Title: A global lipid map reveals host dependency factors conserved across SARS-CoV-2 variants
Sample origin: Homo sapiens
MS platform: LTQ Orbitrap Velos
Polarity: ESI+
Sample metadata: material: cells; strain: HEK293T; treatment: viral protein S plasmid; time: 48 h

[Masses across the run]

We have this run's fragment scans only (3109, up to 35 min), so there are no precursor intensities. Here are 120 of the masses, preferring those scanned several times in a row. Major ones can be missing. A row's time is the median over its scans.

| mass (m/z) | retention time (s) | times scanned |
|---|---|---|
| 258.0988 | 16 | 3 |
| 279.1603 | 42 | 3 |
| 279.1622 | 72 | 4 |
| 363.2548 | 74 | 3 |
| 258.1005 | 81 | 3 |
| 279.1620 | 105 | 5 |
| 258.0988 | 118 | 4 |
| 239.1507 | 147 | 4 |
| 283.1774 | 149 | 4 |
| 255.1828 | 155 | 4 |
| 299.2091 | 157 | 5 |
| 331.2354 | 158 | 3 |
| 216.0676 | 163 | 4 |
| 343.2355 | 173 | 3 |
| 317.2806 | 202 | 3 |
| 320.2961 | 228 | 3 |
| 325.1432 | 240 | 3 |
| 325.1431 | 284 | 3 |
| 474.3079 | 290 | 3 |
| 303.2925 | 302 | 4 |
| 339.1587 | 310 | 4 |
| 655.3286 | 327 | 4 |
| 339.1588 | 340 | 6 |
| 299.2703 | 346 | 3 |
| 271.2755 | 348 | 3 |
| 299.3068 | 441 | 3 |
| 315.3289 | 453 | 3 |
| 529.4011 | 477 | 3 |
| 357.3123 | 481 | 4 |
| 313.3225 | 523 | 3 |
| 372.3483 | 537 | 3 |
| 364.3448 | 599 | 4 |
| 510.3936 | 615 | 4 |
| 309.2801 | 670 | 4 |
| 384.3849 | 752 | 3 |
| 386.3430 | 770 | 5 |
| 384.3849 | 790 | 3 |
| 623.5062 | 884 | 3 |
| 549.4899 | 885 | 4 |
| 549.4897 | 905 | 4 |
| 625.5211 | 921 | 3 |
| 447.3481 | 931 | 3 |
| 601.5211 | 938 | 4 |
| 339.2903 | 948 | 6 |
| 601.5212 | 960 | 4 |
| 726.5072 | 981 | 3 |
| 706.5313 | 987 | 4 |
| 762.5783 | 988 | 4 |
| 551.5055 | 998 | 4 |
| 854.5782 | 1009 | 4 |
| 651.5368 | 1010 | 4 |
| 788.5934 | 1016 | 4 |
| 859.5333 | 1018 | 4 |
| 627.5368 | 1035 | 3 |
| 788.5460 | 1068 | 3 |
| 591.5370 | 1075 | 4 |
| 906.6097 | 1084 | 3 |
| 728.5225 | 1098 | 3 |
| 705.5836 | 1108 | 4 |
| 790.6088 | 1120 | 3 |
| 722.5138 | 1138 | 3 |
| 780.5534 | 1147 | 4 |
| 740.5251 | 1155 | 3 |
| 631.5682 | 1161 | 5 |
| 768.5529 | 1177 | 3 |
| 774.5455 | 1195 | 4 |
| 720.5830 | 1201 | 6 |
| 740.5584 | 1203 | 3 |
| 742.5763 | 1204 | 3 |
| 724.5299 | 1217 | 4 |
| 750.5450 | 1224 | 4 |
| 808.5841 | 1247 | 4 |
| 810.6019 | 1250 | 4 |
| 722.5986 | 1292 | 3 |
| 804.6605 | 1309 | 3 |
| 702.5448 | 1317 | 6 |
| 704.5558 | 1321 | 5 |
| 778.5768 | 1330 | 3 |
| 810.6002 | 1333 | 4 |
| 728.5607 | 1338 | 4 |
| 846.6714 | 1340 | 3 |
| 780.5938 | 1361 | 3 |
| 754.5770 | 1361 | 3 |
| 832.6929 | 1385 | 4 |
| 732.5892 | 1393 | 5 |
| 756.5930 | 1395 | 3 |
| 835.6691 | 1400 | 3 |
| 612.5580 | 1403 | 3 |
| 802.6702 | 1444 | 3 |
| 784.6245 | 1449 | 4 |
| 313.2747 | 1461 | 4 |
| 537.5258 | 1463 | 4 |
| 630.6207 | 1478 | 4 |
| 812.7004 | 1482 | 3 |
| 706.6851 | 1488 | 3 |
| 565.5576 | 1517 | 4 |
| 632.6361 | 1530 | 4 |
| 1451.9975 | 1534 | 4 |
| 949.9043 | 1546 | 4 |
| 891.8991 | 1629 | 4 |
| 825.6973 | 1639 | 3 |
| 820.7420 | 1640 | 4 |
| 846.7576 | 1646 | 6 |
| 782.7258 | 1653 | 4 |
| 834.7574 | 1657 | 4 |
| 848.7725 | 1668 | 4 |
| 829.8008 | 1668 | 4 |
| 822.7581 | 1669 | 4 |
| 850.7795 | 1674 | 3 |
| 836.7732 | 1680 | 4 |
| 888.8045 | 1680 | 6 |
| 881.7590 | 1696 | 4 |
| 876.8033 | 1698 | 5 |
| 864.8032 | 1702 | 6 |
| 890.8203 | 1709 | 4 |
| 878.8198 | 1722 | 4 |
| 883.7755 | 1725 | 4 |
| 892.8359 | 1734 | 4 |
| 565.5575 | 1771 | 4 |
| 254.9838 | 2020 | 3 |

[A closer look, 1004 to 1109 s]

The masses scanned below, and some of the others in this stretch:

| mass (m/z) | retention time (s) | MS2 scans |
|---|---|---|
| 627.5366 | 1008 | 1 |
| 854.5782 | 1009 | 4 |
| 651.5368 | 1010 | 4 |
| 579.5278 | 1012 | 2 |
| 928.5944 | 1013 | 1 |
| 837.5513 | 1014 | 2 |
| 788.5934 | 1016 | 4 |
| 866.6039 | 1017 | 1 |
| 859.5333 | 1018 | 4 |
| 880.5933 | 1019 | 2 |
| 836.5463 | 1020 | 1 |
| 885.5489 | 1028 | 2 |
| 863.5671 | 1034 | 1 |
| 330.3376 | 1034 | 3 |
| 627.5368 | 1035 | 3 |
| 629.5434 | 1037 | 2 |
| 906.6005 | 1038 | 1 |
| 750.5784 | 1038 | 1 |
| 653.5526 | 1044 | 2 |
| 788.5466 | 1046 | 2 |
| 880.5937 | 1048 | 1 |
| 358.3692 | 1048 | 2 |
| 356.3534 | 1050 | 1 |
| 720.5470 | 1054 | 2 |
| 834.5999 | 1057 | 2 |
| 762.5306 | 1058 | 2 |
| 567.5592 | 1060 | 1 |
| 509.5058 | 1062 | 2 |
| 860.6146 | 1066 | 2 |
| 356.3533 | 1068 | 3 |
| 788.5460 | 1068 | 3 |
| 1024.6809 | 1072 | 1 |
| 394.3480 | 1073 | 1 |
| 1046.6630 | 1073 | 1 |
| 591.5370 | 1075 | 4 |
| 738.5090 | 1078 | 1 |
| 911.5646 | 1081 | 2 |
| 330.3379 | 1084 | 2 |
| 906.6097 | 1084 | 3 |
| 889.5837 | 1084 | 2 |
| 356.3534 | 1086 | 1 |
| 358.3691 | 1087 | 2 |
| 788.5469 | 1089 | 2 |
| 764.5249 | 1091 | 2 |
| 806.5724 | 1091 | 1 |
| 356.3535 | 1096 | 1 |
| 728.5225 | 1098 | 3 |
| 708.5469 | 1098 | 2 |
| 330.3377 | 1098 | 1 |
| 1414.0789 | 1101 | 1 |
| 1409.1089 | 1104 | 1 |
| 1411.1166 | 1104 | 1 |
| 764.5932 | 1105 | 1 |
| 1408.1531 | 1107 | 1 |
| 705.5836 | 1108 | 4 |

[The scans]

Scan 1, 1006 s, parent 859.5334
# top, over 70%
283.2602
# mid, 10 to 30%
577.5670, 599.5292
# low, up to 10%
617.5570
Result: Best ion formula, uncertain: C43H81NaO13P+. A better scan would help confirm this. Some main peaks are unassigned, so the spectrum may be mixed.

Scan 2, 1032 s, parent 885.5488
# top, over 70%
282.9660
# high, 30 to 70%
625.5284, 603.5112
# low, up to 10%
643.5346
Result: Best ion formula, uncertain: C47H82O13P+.

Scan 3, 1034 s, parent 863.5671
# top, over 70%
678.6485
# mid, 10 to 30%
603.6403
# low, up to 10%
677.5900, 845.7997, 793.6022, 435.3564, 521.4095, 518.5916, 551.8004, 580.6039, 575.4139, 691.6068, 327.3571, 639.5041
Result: Best ion formula, uncertain: C45H84O13P+. This ion alone may not settle the call. Some main peaks are unassigned, so the spectrum may be mixed.

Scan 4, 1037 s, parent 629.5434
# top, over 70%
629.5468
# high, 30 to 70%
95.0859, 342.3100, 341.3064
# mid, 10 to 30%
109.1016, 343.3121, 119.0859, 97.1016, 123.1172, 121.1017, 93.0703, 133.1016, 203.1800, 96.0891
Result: Low-mass fragments fit 133.1016 C10H13+, 123.1172 C9H15+, 121.1017 C9H13+, 119.0859 C9H11+, 109.1016 C8H13+, 97.1016 C7H13+, 95.0859 C7H11+, 93.0703 C7H9+.

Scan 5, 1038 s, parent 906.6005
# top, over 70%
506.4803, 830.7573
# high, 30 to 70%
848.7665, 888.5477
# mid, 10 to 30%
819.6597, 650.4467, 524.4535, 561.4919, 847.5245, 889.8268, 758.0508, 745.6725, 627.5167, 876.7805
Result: Best ion formula, uncertain: C47H87NO13P+. The selected precursor is its M+2 isotope peak.

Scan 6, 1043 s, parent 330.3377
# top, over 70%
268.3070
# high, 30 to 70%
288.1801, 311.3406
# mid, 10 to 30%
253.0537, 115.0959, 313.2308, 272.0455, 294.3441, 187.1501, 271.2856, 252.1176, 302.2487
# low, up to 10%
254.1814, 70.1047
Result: Best ion formula, uncertain: C20H44NO2+. Some main peaks are unassigned, so the spectrum may be mixed.

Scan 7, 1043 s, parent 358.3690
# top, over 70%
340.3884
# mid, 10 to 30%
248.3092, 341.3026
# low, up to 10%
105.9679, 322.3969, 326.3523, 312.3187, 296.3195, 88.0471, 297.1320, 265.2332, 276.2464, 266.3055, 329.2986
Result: Best ion formula, uncertain: C22H48NO2+.

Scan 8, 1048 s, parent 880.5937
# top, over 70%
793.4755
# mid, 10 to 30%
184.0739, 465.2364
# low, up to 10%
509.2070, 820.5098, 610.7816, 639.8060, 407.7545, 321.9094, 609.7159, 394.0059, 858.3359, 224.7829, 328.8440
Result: Best ion formula, uncertain: C45H87NO13P+. A better scan would help confirm this.

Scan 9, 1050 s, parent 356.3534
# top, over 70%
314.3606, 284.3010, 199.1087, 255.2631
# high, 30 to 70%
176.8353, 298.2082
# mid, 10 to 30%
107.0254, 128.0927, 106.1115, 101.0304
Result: Best ion formula, uncertain: C22H46NO2+.

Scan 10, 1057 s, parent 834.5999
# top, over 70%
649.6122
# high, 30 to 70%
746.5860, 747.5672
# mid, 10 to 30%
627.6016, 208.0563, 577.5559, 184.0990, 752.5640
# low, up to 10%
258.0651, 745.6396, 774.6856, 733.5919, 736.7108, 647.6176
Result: Best ion formula, uncertain: C48H85NO8P+. A better scan would help confirm this.

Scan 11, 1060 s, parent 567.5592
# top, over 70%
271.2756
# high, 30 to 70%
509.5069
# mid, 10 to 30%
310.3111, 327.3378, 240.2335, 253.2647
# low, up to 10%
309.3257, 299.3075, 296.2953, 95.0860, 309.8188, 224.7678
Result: Ranked ion formulas (unconfirmed): C34H71N4O2+ 0.50. If right, neutral C34H70N4O2, [M+H]+. If C34H71N4O2+: assigned product ions: 509.5069 C32H65N2O2+, 327.3378 C20H43N2O+, 310.3111 C20H40NO+, 299.3075 C18H39N2O+, 296.2953 C19H38NO+, 271.2756 C16H35N2O+, 253.2647 C16H33N2+, 240.2335 C15H30NO+.

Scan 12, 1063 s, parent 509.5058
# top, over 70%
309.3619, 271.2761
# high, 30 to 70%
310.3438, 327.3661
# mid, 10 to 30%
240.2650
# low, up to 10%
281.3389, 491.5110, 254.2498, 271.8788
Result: The ion is C32H65N2O2+. A better scan would help confirm this.

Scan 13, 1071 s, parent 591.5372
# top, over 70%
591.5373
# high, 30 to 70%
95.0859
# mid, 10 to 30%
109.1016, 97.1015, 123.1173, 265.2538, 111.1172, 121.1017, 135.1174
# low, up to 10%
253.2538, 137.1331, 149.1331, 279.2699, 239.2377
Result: The ion is C38H71O4+. Estimated probability 1.00.
Peak formulas, by exact mass:
591.5373 = precursor
279.2699 = C19H35O+
265.2538 = C18H33O+
253.2538 = C17H33O+
239.2377 = C16H31O+
149.1331 = C11H17+
137.1331 = C10H17+
135.1174 = C10H15+
123.1173 = C9H15+
121.1017 = C9H13+
111.1172 = C8H15+
109.1016 = C8H13+
97.1015 = C7H13+
95.0859 = C7H11+

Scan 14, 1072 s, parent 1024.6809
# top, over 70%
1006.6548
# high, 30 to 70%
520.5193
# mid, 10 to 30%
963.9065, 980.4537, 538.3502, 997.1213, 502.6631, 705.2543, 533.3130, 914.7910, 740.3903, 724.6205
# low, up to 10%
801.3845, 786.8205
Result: Best ion formula, uncertain: C52H98NO18+. Some main peaks are unassigned, so the spectrum may be mixed.

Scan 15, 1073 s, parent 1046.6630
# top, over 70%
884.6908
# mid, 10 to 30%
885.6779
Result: Best ion formula, uncertain: C52H97NNaO18+. This ion alone may not settle the call.

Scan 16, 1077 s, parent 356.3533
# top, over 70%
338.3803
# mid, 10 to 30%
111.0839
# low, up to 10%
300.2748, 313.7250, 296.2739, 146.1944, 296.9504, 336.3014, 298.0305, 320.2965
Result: Best ion formula, uncertain: C22H46NO2+. Some main peaks are unassigned, so the spectrum may be mixed.

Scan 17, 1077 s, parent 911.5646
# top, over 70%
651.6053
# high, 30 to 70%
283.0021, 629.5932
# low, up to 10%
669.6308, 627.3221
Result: Best ion formula, uncertain: C49H84O13P+. A better scan would help confirm this.

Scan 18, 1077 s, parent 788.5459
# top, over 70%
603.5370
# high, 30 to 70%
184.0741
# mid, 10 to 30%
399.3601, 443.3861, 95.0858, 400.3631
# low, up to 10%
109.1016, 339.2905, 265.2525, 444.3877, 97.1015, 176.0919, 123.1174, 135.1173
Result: [M+H]+ of PS 36:2, C42H78NO10P (rule-based lipid annotation).
Peak formulas, by exact mass:
603.5370 = C39H71O4+ (C3H8NO6P lost)
339.2905 = C21H39O3+
176.0919 = C7H14NO4+
135.1173 = C10H15+
123.1174 = C9H15+
109.1016 = C8H13+
97.1015 = C7H13+
95.0858 = C7H11+

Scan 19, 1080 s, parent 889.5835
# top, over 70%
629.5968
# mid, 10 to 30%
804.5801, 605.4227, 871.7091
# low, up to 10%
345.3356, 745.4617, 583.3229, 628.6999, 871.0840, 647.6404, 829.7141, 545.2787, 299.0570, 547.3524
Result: Best ion formula, uncertain: C47H86O13P+. A better scan would help confirm this.

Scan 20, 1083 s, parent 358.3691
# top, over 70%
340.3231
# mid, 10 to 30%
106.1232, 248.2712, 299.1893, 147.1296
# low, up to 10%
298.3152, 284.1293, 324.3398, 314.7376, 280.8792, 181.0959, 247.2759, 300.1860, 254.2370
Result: Best ion formula, uncertain: C22H48NO2+.

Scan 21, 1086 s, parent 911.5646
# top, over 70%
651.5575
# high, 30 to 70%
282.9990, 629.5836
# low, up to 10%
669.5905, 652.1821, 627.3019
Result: Ion C47H85NaO13P+, likely [M+Na]+ of C47H85O13P; structure open. A better scan would help confirm this. Estimated probability 0.76.
Peak formulas, by exact mass:
282.9990 = C9H9NaO7P+

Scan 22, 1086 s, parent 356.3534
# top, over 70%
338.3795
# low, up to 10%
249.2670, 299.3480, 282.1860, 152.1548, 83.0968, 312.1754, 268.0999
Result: The ion is C22H46NO2+. Some main peaks are unassigned, so the spectrum may be mixed.

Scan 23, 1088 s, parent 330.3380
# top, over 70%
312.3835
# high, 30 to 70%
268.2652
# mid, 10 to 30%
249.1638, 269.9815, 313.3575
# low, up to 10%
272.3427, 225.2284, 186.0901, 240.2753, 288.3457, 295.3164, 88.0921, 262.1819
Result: Best ion formula, uncertain: C20H44NO2+. Some main peaks are unassigned, so the spectrum may be mixed.

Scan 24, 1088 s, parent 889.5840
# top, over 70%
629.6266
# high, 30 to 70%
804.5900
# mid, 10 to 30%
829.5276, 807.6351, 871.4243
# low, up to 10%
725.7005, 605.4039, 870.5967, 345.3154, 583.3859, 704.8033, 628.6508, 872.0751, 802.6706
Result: Appears at about the same time as scan 21, and together they fit one molecule, C47H85O13P, as [M+Na]+ there and [M+H]+ here. Tentatively the lipid PI 38:3 (C47H85O13P, [M+H]+). A better scan would help confirm this. Estimated probability 0.69.
Peak formulas, by exact mass:
829.5276 = C44H78O12P+ (C3H8O lost)
629.6266 = C43H81O2+
605.4039 = C28H62O11P+
583.3859 = C32H55O9+
345.3154 = C24H41O+

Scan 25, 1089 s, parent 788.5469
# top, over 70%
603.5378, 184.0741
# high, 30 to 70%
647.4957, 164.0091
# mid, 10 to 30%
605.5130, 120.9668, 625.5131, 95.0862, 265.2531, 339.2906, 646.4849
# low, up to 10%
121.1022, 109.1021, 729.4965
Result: Ion C42H79NO10P+, likely [M+H]+ of C42H78NO10P; structure open. Estimated probability 0.97.
Peak formulas, by exact mass:
646.4849 = C35H69NO7P+ (C7H10O3 lost)
603.5378 = C39H71O4+ (C3H8NO6P lost)
339.2906 = C21H39O3+
265.2531 = C18H33O+
184.0741 = C5H15NO4P+
121.1022 = C9H13+
109.1021 = C8H13+
95.0862 = C7H11+

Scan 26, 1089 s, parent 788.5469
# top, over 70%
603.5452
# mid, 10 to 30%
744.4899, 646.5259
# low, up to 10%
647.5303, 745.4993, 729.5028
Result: Ion C42H79NO10P+, likely [M+H]+ of C42H78NO10P; structure open. A better scan would help confirm this. Estimated probability 0.81.

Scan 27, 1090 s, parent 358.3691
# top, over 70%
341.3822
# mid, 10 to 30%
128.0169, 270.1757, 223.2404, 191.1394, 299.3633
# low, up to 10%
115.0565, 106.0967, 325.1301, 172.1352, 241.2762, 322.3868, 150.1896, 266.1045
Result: The ion is C22H48NO2+.

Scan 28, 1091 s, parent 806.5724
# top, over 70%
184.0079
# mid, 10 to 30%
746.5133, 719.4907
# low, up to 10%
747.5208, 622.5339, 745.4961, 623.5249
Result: Best ion formula, uncertain: C46H81NO8P+. A better scan would help confirm this. Estimated probability 0.69.
Peak formulas, by exact mass:
746.5133 = C43H73NO7P+ (C3H8O lost)
719.4907 = C41H70NO7P+•

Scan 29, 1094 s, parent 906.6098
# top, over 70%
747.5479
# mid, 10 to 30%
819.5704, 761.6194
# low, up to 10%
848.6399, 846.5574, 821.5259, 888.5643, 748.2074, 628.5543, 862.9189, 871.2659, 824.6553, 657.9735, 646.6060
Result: Appears at about the same time as scan 21, and together they fit one molecule, C47H85O13P, as [M+Na]+ there and [M+NH4]+ here. So this ion is probably C47H89NO13P+.

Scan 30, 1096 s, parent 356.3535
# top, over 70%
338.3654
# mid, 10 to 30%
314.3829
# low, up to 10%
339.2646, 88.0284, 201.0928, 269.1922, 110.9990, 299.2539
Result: Best ion formula, uncertain: C22H46NO2+. Some main peaks are unassigned, so the spectrum may be mixed.

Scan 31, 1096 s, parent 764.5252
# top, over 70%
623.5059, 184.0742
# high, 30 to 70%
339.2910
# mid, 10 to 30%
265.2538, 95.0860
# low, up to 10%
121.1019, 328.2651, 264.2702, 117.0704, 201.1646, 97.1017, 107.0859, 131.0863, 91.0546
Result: The ion is C43H75NO8P+. Estimated probability 0.99.
Peak formulas, by exact mass:
623.5059 = C41H67O4+ (C2H8NO4P lost)
339.2910 = C21H39O3+
328.2651 = C22H34NO+
265.2538 = C18H33O+
264.2702 = C18H34N+
201.1646 = C15H21+
184.0742 = C5H15NO4P+
131.0863 = C10H11+
121.1019 = C9H13+
117.0704 = C9H9+
107.0859 = C8H11+
97.1017 = C7H13+
95.0860 = C7H11+
91.0546 = C7H7+

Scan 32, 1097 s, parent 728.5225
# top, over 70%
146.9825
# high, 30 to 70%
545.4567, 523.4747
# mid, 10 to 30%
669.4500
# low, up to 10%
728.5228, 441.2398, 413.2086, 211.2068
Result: Ion C38H76NNaO8P+, likely [M+Na]+ of C38H76NO8P; structure open. Estimated probability 0.90.
Peak formulas, by exact mass:
728.5228 = precursor
669.4500 = C35H67NaO8P+ (C3H9N lost)
545.4567 = C33H62NaO4+ (C5H14NO4P lost)
523.4747 = C33H63O4+
146.9825 = C2H5NaO4P+

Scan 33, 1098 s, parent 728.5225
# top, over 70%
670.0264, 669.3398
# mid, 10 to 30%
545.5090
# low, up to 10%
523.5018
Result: The ion is C38H76NNaO8P+. A better scan would help confirm this. Some main peaks are unassigned, so the spectrum may be mixed.

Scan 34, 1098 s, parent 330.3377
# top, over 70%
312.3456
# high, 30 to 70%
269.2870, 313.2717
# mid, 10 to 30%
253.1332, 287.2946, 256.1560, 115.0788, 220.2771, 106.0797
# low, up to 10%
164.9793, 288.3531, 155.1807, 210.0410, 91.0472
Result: The ion is C20H44NO2+. Some main peaks are unassigned, so the spectrum may be mixed.

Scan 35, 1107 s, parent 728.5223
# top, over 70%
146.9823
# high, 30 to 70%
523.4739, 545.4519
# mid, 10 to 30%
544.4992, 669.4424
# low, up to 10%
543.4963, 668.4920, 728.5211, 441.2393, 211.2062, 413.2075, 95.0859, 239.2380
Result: Ion C38H76NNaO8P+, likely [M+Na]+ of C38H76NO8P; structure open. Estimated probability 0.89.
Peak formulas, by exact mass:
728.5211 = precursor
523.4739 = C33H63O4+
146.9823 = C2H5NaO4P+

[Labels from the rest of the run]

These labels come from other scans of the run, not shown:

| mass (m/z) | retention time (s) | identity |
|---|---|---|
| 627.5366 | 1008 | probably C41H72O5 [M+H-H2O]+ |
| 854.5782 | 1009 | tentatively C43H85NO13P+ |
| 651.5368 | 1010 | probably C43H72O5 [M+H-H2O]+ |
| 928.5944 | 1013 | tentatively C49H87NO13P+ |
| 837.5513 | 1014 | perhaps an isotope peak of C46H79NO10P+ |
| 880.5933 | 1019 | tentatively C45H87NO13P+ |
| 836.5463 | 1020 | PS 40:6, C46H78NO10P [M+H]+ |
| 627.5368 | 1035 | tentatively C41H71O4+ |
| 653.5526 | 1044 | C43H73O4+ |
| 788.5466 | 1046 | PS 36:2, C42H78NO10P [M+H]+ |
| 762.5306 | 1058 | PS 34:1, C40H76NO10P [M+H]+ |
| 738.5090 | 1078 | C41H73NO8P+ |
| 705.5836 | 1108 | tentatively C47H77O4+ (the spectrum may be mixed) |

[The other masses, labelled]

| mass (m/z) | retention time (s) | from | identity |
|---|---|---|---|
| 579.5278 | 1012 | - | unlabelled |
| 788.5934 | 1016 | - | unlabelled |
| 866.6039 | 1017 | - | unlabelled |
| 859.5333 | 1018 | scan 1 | tentatively C43H81NaO13P+ (the spectrum may be mixed) |
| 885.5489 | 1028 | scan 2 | tentatively C47H82O13P+ |
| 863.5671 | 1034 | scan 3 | tentatively C45H84O13P+ (the spectrum may be mixed) |
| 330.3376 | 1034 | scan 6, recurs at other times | tentatively C20H44NO2+ (the spectrum may be mixed) (perhaps background, or a peak's tail) |
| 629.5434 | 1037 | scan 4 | unlabelled |
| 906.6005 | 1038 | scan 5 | perhaps an isotope peak of C47H87NO13P+ |
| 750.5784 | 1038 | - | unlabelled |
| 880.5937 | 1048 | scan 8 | tentatively C45H87NO13P+ |
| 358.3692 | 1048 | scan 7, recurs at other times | tentatively C22H48NO2+ (perhaps background, or a peak's tail) |
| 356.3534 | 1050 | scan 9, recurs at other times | tentatively C22H46NO2+ (perhaps background, or a peak's tail) |
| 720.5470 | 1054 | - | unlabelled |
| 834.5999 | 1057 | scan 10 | tentatively C48H85NO8P+ |
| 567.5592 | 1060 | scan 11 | unlabelled |
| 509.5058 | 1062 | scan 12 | probably C32H65N2O2+ |
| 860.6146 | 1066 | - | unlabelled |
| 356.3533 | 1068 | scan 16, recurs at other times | tentatively C22H46NO2+ (the spectrum may be mixed) (perhaps background, or a peak's tail) |
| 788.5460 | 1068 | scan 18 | PS 36:2, C42H78NO10P [M+H]+ |
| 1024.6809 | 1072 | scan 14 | tentatively C52H98NO18+ (the spectrum may be mixed) |
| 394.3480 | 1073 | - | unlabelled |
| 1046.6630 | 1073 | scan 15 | tentatively C52H97NNaO18+ |
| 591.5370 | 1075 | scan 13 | C38H71O4+ |
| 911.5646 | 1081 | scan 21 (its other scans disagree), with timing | probably [M+Na]+ of the molecule that gives 889.5837 (tentatively PI 38:3) |
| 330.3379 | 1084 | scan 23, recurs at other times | tentatively C20H44NO2+ (the spectrum may be mixed) (perhaps background, or a peak's tail) |
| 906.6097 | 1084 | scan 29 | tentatively C47H89NO13P+ |
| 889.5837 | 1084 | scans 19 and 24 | tentatively PI 38:3, C47H85O13P [M+H]+ |
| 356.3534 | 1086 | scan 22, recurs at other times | probably C22H46NO2+ (the spectrum may be mixed) (perhaps background, or a peak's tail) |
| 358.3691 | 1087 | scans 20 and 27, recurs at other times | tentatively C22H48NO2+ (perhaps background, or a peak's tail) |
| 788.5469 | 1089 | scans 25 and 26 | probably C42H78NO10P [M+H]+ |
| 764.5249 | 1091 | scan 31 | C43H75NO8P+ |
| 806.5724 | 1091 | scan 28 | tentatively C46H81NO8P+ |
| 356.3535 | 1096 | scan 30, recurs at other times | tentatively C22H46NO2+ (the spectrum may be mixed) (perhaps background, or a peak's tail) |
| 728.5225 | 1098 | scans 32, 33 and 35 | probably C38H76NO8P [M+Na]+ |
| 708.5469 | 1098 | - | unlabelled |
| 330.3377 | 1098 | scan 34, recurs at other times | probably C20H44NO2+ (the spectrum may be mixed) (perhaps background, or a peak's tail) |
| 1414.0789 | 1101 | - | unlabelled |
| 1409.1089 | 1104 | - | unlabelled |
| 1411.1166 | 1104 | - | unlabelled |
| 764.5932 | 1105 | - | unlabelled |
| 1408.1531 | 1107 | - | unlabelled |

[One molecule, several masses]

- At 1084 s, 2 masses probably come from one molecule, tentatively PI 38:3 (C47H85O13P): 889.5837 [M+H]+ and 911.5646 [M+Na]+.